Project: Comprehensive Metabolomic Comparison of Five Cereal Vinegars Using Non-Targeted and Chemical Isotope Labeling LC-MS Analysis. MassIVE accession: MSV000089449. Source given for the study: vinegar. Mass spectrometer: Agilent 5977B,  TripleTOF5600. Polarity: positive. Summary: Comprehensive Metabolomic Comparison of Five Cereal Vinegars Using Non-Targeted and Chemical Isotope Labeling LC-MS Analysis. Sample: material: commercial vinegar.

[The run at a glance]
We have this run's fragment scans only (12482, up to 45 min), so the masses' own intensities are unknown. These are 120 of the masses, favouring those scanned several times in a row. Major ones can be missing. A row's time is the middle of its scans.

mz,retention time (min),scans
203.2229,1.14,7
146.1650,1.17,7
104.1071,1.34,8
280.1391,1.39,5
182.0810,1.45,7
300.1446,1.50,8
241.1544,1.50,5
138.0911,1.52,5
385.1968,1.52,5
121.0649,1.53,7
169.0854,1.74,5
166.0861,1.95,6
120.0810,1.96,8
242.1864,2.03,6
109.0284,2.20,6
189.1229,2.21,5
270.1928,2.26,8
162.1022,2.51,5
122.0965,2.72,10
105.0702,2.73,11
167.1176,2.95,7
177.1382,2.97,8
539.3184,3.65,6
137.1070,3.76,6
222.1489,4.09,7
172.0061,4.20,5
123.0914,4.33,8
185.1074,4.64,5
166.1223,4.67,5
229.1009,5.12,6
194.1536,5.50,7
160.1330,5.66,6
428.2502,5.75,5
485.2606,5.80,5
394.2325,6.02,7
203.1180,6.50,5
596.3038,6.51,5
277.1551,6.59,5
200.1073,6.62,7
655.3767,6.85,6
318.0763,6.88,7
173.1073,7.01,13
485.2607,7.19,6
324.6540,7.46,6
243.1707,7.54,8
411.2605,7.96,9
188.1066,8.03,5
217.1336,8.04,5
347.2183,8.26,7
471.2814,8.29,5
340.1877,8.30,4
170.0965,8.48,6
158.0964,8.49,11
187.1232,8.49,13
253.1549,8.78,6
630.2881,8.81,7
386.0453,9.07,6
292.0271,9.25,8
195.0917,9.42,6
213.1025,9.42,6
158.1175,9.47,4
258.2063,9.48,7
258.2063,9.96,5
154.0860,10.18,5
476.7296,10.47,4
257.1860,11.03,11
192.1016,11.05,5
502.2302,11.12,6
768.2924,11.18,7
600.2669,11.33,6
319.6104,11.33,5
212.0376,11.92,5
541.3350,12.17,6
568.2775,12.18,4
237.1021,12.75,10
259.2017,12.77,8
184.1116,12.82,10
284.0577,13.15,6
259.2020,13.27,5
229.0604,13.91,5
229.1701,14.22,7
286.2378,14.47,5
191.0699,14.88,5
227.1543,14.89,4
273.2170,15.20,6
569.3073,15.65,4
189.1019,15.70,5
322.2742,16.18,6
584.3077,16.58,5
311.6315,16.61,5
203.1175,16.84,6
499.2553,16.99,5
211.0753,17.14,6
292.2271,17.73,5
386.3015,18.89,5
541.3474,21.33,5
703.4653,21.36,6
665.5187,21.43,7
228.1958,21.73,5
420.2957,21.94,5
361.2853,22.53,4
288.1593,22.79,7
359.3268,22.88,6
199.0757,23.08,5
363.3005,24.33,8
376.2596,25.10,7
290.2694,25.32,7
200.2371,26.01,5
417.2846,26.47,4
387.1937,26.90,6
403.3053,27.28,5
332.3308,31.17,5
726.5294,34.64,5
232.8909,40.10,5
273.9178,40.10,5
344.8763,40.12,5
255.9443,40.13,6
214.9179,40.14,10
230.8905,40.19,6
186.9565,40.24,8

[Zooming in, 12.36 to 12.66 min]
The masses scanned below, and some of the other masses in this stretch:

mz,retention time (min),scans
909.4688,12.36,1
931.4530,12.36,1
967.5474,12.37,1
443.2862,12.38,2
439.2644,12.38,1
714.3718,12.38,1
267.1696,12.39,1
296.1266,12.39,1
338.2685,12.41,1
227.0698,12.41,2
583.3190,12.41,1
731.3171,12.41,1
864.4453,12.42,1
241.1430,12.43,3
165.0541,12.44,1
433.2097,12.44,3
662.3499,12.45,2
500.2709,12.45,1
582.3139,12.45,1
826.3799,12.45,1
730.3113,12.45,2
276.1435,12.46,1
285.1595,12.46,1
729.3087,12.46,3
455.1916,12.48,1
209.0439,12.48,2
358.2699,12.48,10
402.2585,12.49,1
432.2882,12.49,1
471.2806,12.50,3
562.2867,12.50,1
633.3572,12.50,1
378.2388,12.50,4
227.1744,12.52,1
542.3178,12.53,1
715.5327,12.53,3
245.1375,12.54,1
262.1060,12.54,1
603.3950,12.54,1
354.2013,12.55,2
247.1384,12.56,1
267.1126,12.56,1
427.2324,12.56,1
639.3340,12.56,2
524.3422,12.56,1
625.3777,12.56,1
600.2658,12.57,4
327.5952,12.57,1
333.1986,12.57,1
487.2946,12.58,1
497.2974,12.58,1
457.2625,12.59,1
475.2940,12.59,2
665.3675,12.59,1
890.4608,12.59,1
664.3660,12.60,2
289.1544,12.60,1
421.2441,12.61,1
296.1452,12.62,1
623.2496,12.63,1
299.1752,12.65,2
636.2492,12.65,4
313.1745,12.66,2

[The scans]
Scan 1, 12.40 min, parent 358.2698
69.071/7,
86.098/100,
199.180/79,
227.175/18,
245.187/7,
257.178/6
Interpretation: Ion C18H36N3O4+, likely [M+H]+ of C18H35N3O4; structure open.
Annotated peaks: m/z 86.098 C5H12N+; m/z 199.180 C11H23N2O+; m/z 227.175 C12H23N2O2+; m/z 245.187 C12H25N2O3+
Structure candidates for C18H35N3O4 [M+H]+, most likely first: Leu-leu-leu, CC(C)CC(N)C(=O)NC(CC(C)C)C(=O)NC(CC(C)C)C(=O)O: 15%; Ile-Ile-Ile, CCC(C)C(N)C(=O)NC(C(=O)NC(C(=O)O)C(C)CC)C(C)CC: 4%; other: 81%

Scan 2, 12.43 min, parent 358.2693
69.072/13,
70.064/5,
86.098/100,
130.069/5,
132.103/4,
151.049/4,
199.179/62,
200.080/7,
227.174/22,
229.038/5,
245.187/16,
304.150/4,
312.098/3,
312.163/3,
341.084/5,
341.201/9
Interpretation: Best ion formula, uncertain: C18H36N3O4+. The call may need more than this one scan.
Annotated peaks: m/z 86.098 C5H12N+; m/z 245.187 C12H25N2O3+

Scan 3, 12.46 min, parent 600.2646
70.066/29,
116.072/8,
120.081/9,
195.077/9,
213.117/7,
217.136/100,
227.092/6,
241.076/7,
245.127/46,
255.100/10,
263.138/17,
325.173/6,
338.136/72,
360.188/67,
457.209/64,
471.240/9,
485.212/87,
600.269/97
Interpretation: Ion C29H38N5O9+, likely [M+H]+ of C29H37N5O9; structure open. Class: Polypeptides.
Annotated peaks: m/z 70.066 C4H8N+; m/z 116.072 C5H10NO2+; m/z 120.081 C8H10N+; m/z 195.077 C9H11N2O3+; m/z 241.076 C17H9N2+; m/z 255.100 C11H15N2O5+; m/z 338.136 C15H20N3O6+; m/z 360.188 C14H26N5O6+; m/z 457.209 C23H29N4O6+; m/z 485.212 C20H31N5O9+•; m/z 600.269 C29H38N5O9+ (precursor)
Structure candidates for C29H37N5O9 [M+H]+, most likely first: O=C(O)CCC(NC(=O)C1CCC(=O)N1)C(=O)N1CCCC1C(=O)NC(Cc1ccccc1)C(=O)N1CCCC1C(=O)O (in silico): 13%; other: 87%

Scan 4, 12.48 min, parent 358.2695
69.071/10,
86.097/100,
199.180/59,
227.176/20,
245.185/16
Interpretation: Ion C18H36N3O4+, likely [M+H]+ of C18H35N3O4; structure open.
Annotated peaks: m/z 69.071 C5H9+; m/z 86.097 C5H12N+; m/z 199.180 C11H23N2O+; m/z 227.176 C12H23N2O2+
Structure candidates for C18H35N3O4 [M+H]+, most likely first: Leu-leu-leu, CC(C)CC(N)C(=O)NC(CC(C)C)C(=O)NC(CC(C)C)C(=O)O: 15%; Ile-Ile-Ile, CCC(C)C(N)C(=O)NC(C(=O)NC(C(=O)O)C(C)CC)C(C)CC: 4%; other: 81%

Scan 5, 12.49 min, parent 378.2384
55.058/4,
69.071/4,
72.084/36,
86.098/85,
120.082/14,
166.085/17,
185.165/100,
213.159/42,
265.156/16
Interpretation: Ion C20H32N3O4+, likely [M+H]+ of C20H31N3O4; structure open. Class: Polypeptides. This scan alone may not settle the call.
Annotated peaks: m/z 120.082 C8H10N+; m/z 185.165 C10H21N2O+; m/z 213.159 C11H21N2O2+; m/z 265.156 C14H21N2O3+
Structure candidates for C20H31N3O4 [M+H]+, most likely first: Val-Leu-Phe, CC(C)CC(NC(=O)C(N)C(C)C)C(=O)NC(Cc1ccccc1)C(=O)O: 17%; Val-Ile-Phe, CCC(C)C(NC(=O)C(N)C(C)C)C(=O)NC(Cc1ccccc1)C(=O)O: 7%; other: 76%

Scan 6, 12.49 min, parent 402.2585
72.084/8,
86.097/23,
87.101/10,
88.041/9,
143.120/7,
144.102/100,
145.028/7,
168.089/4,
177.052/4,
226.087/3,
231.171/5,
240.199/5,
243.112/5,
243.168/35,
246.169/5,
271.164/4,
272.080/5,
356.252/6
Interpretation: Ion C19H36N3O6+, likely [M+H]+ of C19H35N3O6; structure open. Class: Carboxylic acids and derivatives.
Annotated peaks: m/z 86.097 C5H12N+; m/z 144.102 C7H14NO2+; m/z 145.028 C9H5O2+; m/z 177.052 C5H9N2O5+; m/z 231.171 C11H23N2O3+; m/z 246.169 C12H24NO4+

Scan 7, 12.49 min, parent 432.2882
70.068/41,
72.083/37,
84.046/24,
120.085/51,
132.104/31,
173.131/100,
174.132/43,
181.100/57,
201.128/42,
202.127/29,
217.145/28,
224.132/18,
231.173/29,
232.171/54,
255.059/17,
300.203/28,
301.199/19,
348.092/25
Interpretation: Best ion formula, uncertain: C20H39N4O6+. The selected precursor is its M+1 isotope peak.

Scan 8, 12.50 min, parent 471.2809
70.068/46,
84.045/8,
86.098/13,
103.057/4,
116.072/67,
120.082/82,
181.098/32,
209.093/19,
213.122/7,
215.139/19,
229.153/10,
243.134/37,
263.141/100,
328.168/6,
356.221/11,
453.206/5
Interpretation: Ion C22H39N4O7+, likely [M+H]+ of C22H38N4O7; structure open.
Annotated peaks: m/z 84.045 C4H6NO+; m/z 86.098 C5H12N+; m/z 116.072 C5H10NO2+; m/z 120.082 C8H10N+; m/z 181.098 C9H13N2O2+; m/z 209.093 C10H13N2O3+; m/z 215.139 C10H19N2O3+; m/z 243.134 C11H19N2O4+; m/z 263.141 C14H19N2O3+

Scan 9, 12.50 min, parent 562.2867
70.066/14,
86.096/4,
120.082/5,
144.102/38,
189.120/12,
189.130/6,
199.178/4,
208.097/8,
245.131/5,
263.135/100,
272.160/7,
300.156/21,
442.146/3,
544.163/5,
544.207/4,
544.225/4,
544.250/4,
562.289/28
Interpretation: Best ion formula, uncertain: C27H40N5O8+.
Annotated peaks: m/z 70.066 C4H8N+; m/z 120.082 C8H10N+; m/z 144.102 C7H14NO2+; m/z 208.097 C11H14NO3+; m/z 245.131 C14H17N2O2+; m/z 263.135 C9H19N4O5+; m/z 272.160 C12H22N3O4+; m/z 300.156 C13H22N3O5+; m/z 562.289 C27H40N5O8+ (precursor)
Structure candidates for C27H39N5O8 [M+H]+, most likely first: CCC(C)C(NC(=O)CNC(=O)C(N)CCC(=O)O)C(=O)N1CCCC1C(=O)NC(Cc1ccccc1)C(=O)O (in silico): 5%; CC(C)CC(NC(=O)C(C)NC(=O)C(N)CC(=O)O)C(=O)N1CCCC1C(=O)NC(Cc1ccccc1)C(=O)O (in silico): 4%; CC(C)CC(NC(=O)C(CC(=O)O)NC(=O)C(C)N)C(=O)N1CCCC1C(=O)NC(Cc1ccccc1)C(=O)O: 4%; other: 87%

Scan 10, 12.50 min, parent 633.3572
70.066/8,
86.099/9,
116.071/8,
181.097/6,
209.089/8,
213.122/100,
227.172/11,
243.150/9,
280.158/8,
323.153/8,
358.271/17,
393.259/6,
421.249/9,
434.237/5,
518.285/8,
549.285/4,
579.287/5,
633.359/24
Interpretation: Ion C31H49N6O8+, likely [M+H]+ of C31H48N6O8; structure open. This scan alone may not settle the call.
Annotated peaks: m/z 70.066 C4H8N+; m/z 116.071 C5H10NO2+; m/z 181.097 C9H13N2O2+; m/z 209.089 C5H13N4O5+; m/z 213.122 C8H15N5O2+•; m/z 243.150 C15H19N2O+; m/z 358.271 C18H36N3O4+; m/z 518.285 C27H40N3O7+; m/z 549.285 C29H37N6O5+; m/z 633.359 C31H49N6O8+ (precursor)
Structure candidates for C31H48N6O8 [M+H]+, most likely first: CCC(C)C(NC(=O)C(NC(=O)C1CCCN1C(=O)C1CCC(=O)N1)C(C)C)C(=O)N1CCCC1C(=O)N1CCCC1C(=O)O (in silico): 10%; CC(C)CC(NC(=O)C(NC(=O)C1CCCN1C(=O)C1CCC(=O)N1)C(C)C)C(=O)N1CCCC1C(=O)N1CCCC1C(=O)O (in silico): 3%; other: 87%

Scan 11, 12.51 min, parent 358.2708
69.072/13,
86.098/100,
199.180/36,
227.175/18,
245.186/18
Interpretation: Ion C18H36N3O4+, likely [M+H]+ of C18H35N3O4; structure open.
Annotated peaks: m/z 86.098 C5H12N+; m/z 199.180 C11H23N2O+; m/z 227.175 C12H23N2O2+; m/z 245.186 C12H25N2O3+
Structure candidates for C18H35N3O4 [M+H]+, most likely first: Leu-leu-leu, CC(C)CC(N)C(=O)NC(CC(C)C)C(=O)NC(CC(C)C)C(=O)O: 15%; Ile-Ile-Ile, CCC(C)C(N)C(=O)NC(C(=O)NC(C(=O)O)C(C)CC)C(C)CC: 4%; other: 81%

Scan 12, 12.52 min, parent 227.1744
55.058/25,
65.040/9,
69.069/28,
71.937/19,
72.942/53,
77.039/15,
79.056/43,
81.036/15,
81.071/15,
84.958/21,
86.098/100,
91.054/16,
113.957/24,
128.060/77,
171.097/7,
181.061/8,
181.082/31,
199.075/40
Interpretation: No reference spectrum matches. No formula scored well. By mass alone: 86.098 C5H12N+, 81.071 C6H9+, 69.069 C5H9+.

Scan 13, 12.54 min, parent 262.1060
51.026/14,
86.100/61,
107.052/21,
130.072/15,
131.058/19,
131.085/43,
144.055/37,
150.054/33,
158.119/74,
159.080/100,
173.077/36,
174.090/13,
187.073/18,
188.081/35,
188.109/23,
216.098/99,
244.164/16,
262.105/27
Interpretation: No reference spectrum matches. No formula scored well. Precursor loses C2H5NO2 to 187.073.

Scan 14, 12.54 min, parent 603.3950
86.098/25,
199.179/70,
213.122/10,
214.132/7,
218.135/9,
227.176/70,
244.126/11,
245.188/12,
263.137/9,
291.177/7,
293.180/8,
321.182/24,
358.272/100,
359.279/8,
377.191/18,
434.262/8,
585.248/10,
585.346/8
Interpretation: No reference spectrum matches. No formula scored well.

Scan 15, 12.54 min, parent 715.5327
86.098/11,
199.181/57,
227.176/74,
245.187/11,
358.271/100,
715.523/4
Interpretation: Composition C36H71N6O8+; not identified further.
Annotated peaks: m/z 86.098 C5H12N+; m/z 199.181 C11H23N2O+; m/z 227.176 C12H23N2O2+; m/z 245.187 C12H25N2O3+; m/z 358.271 C18H36N3O4+

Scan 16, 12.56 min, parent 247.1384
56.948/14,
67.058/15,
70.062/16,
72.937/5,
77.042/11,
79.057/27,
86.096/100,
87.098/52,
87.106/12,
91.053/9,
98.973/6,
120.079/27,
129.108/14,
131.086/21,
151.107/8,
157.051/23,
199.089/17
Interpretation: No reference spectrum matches. No formula scored well. By mass alone: 151.107 C5H15N2O3+, 86.096 C5H12N+.

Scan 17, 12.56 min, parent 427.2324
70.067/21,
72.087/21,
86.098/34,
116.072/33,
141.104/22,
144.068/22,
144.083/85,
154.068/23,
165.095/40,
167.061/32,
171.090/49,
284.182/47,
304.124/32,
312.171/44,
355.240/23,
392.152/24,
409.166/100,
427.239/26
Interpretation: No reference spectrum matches. No formula scored well. By mass alone: 141.104 C7H13N2O+, 116.072 C5H10NO2+.

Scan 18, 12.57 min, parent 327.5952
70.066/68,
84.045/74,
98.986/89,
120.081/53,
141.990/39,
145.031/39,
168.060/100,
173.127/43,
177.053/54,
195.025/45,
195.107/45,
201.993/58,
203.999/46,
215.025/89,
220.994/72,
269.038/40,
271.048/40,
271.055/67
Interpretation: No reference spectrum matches. No formula scored well. By mass alone: 120.081 C8H10N+, 84.045 C4H6NO+, 70.066 C4H8N+.

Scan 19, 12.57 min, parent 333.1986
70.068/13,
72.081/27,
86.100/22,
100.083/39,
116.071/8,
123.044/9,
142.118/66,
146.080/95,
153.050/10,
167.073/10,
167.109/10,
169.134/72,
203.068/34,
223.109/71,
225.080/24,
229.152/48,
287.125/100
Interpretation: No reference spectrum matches. No formula scored well. By mass alone: 116.071 C5H10NO2+, 72.081 C4H10N+.

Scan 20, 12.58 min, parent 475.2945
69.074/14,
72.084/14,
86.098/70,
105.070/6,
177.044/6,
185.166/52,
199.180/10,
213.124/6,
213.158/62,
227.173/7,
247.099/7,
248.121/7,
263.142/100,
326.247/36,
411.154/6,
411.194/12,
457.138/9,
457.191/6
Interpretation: Ion C22H43N4O5S+, likely [M+H]+ of C22H42N4O5S; structure open.
Annotated peaks: m/z 86.098 C5H12N+; m/z 105.070 C8H9+; m/z 185.166 C10H21N2O+; m/z 213.124 C10H17N2O3+; m/z 263.142 C11H23N2O3S+

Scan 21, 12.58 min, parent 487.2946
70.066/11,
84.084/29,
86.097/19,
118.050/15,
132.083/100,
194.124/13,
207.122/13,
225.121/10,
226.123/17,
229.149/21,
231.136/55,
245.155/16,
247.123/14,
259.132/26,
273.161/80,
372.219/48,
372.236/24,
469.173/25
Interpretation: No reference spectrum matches. No formula scored well. By mass alone: 118.050 C4H8NO3+, 86.097 C5H12N+, 70.066 C4H8N+.

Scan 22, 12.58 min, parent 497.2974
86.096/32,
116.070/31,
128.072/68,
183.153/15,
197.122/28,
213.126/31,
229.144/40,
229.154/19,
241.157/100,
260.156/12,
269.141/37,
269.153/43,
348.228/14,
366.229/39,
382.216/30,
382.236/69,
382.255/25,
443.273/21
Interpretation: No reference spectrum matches. No formula scored well. By mass alone: 128.072 C6H10NO2+, 86.096 C5H12N+.

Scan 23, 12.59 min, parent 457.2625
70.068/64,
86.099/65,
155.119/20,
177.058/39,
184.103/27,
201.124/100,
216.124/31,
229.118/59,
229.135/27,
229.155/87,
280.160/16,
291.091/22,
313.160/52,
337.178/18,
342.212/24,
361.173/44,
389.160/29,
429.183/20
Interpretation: Ion C21H37N4O7+, likely [M+H]+ of C21H36N4O7; structure open. This scan alone may not settle the call.
Annotated peaks: m/z 155.119 C8H15N2O+; m/z 177.058 C13H7N+•; m/z 201.124 C9H17N2O3+; m/z 216.124 C10H18NO4+; m/z 229.118 C10H17N2O4+; m/z 229.135 C14H17N2O+; m/z 229.155 C11H21N2O3+; m/z 280.160 C18H20N2O+•; m/z 337.178 C17H25N2O5+; m/z 361.173 C14H25N4O7+ loss of C7H12

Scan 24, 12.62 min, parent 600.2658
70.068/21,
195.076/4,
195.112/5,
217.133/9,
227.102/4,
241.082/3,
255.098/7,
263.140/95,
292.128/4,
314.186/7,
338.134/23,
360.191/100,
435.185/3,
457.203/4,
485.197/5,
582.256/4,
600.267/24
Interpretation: Ion C29H38N5O9+, likely [M+H]+ of C29H37N5O9; structure open. Class: Polypeptides. This scan alone may not settle the call.
Annotated peaks: m/z 217.133 C13H17N2O+; m/z 255.098 C11H15N2O5+; m/z 263.140 C14H19N2O3+; m/z 314.186 C18H24N3O2+; m/z 338.134 C15H20N3O6+; m/z 600.267 C29H38N5O9+ (precursor)
Structure candidates for C29H37N5O9 [M+H]+, most likely first: O=C(O)CCC(NC(=O)C1CCC(=O)N1)C(=O)N1CCCC1C(=O)NC(Cc1ccccc1)C(=O)N1CCCC1C(=O)O (in silico): 11%; other: 89%

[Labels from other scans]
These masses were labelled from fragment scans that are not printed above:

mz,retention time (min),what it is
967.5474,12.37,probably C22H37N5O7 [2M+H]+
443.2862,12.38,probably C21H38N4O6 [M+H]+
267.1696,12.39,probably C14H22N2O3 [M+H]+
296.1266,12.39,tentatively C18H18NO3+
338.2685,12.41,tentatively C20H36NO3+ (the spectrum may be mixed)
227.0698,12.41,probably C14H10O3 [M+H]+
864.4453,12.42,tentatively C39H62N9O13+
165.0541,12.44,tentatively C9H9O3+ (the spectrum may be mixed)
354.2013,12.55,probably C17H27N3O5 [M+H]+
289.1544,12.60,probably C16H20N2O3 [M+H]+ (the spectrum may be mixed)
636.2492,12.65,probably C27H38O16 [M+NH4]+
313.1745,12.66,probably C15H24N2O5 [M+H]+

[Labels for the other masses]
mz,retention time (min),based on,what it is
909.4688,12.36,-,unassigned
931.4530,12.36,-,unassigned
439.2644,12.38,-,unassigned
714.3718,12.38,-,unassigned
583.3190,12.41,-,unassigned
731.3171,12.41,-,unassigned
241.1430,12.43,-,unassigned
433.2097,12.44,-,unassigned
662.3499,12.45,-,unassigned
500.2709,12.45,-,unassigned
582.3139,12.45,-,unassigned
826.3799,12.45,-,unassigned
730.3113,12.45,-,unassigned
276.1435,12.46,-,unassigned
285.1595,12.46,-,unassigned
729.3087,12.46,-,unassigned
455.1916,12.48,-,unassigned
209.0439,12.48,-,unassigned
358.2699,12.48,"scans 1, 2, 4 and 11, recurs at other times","probably C18H35N3O4 [M+H]+ (perhaps background, or a peak's tail)"
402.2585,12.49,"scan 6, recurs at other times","probably C19H35N3O6 [M+H]+ (perhaps background, or a peak's tail)"
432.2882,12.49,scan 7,perhaps an isotope peak of C20H39N4O6+
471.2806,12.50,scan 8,probably C22H38N4O7 [M+H]+
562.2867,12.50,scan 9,tentatively C27H40N5O8+
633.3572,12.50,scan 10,probably C31H48N6O8 [M+H]+
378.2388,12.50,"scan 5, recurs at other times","probably C20H31N3O4 [M+H]+ (perhaps background, or a peak's tail)"
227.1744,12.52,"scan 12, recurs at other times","unassigned (perhaps background, or a peak's tail)"
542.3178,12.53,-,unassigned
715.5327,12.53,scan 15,C36H71N6O8+
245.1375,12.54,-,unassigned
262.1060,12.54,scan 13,unassigned
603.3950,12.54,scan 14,unassigned
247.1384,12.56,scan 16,unassigned
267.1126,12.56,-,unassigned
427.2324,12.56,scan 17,unassigned
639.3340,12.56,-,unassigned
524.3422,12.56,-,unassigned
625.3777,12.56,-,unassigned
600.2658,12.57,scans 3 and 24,probably C29H37N5O9 [M+H]+
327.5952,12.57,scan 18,unassigned
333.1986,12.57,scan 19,unassigned
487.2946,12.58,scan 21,unassigned
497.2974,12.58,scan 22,unassigned
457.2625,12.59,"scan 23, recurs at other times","probably C21H36N4O7 [M+H]+ (perhaps background, or a peak's tail)"
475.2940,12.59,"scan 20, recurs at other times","probably C22H42N4O5S [M+H]+ (perhaps background, or a peak's tail)"
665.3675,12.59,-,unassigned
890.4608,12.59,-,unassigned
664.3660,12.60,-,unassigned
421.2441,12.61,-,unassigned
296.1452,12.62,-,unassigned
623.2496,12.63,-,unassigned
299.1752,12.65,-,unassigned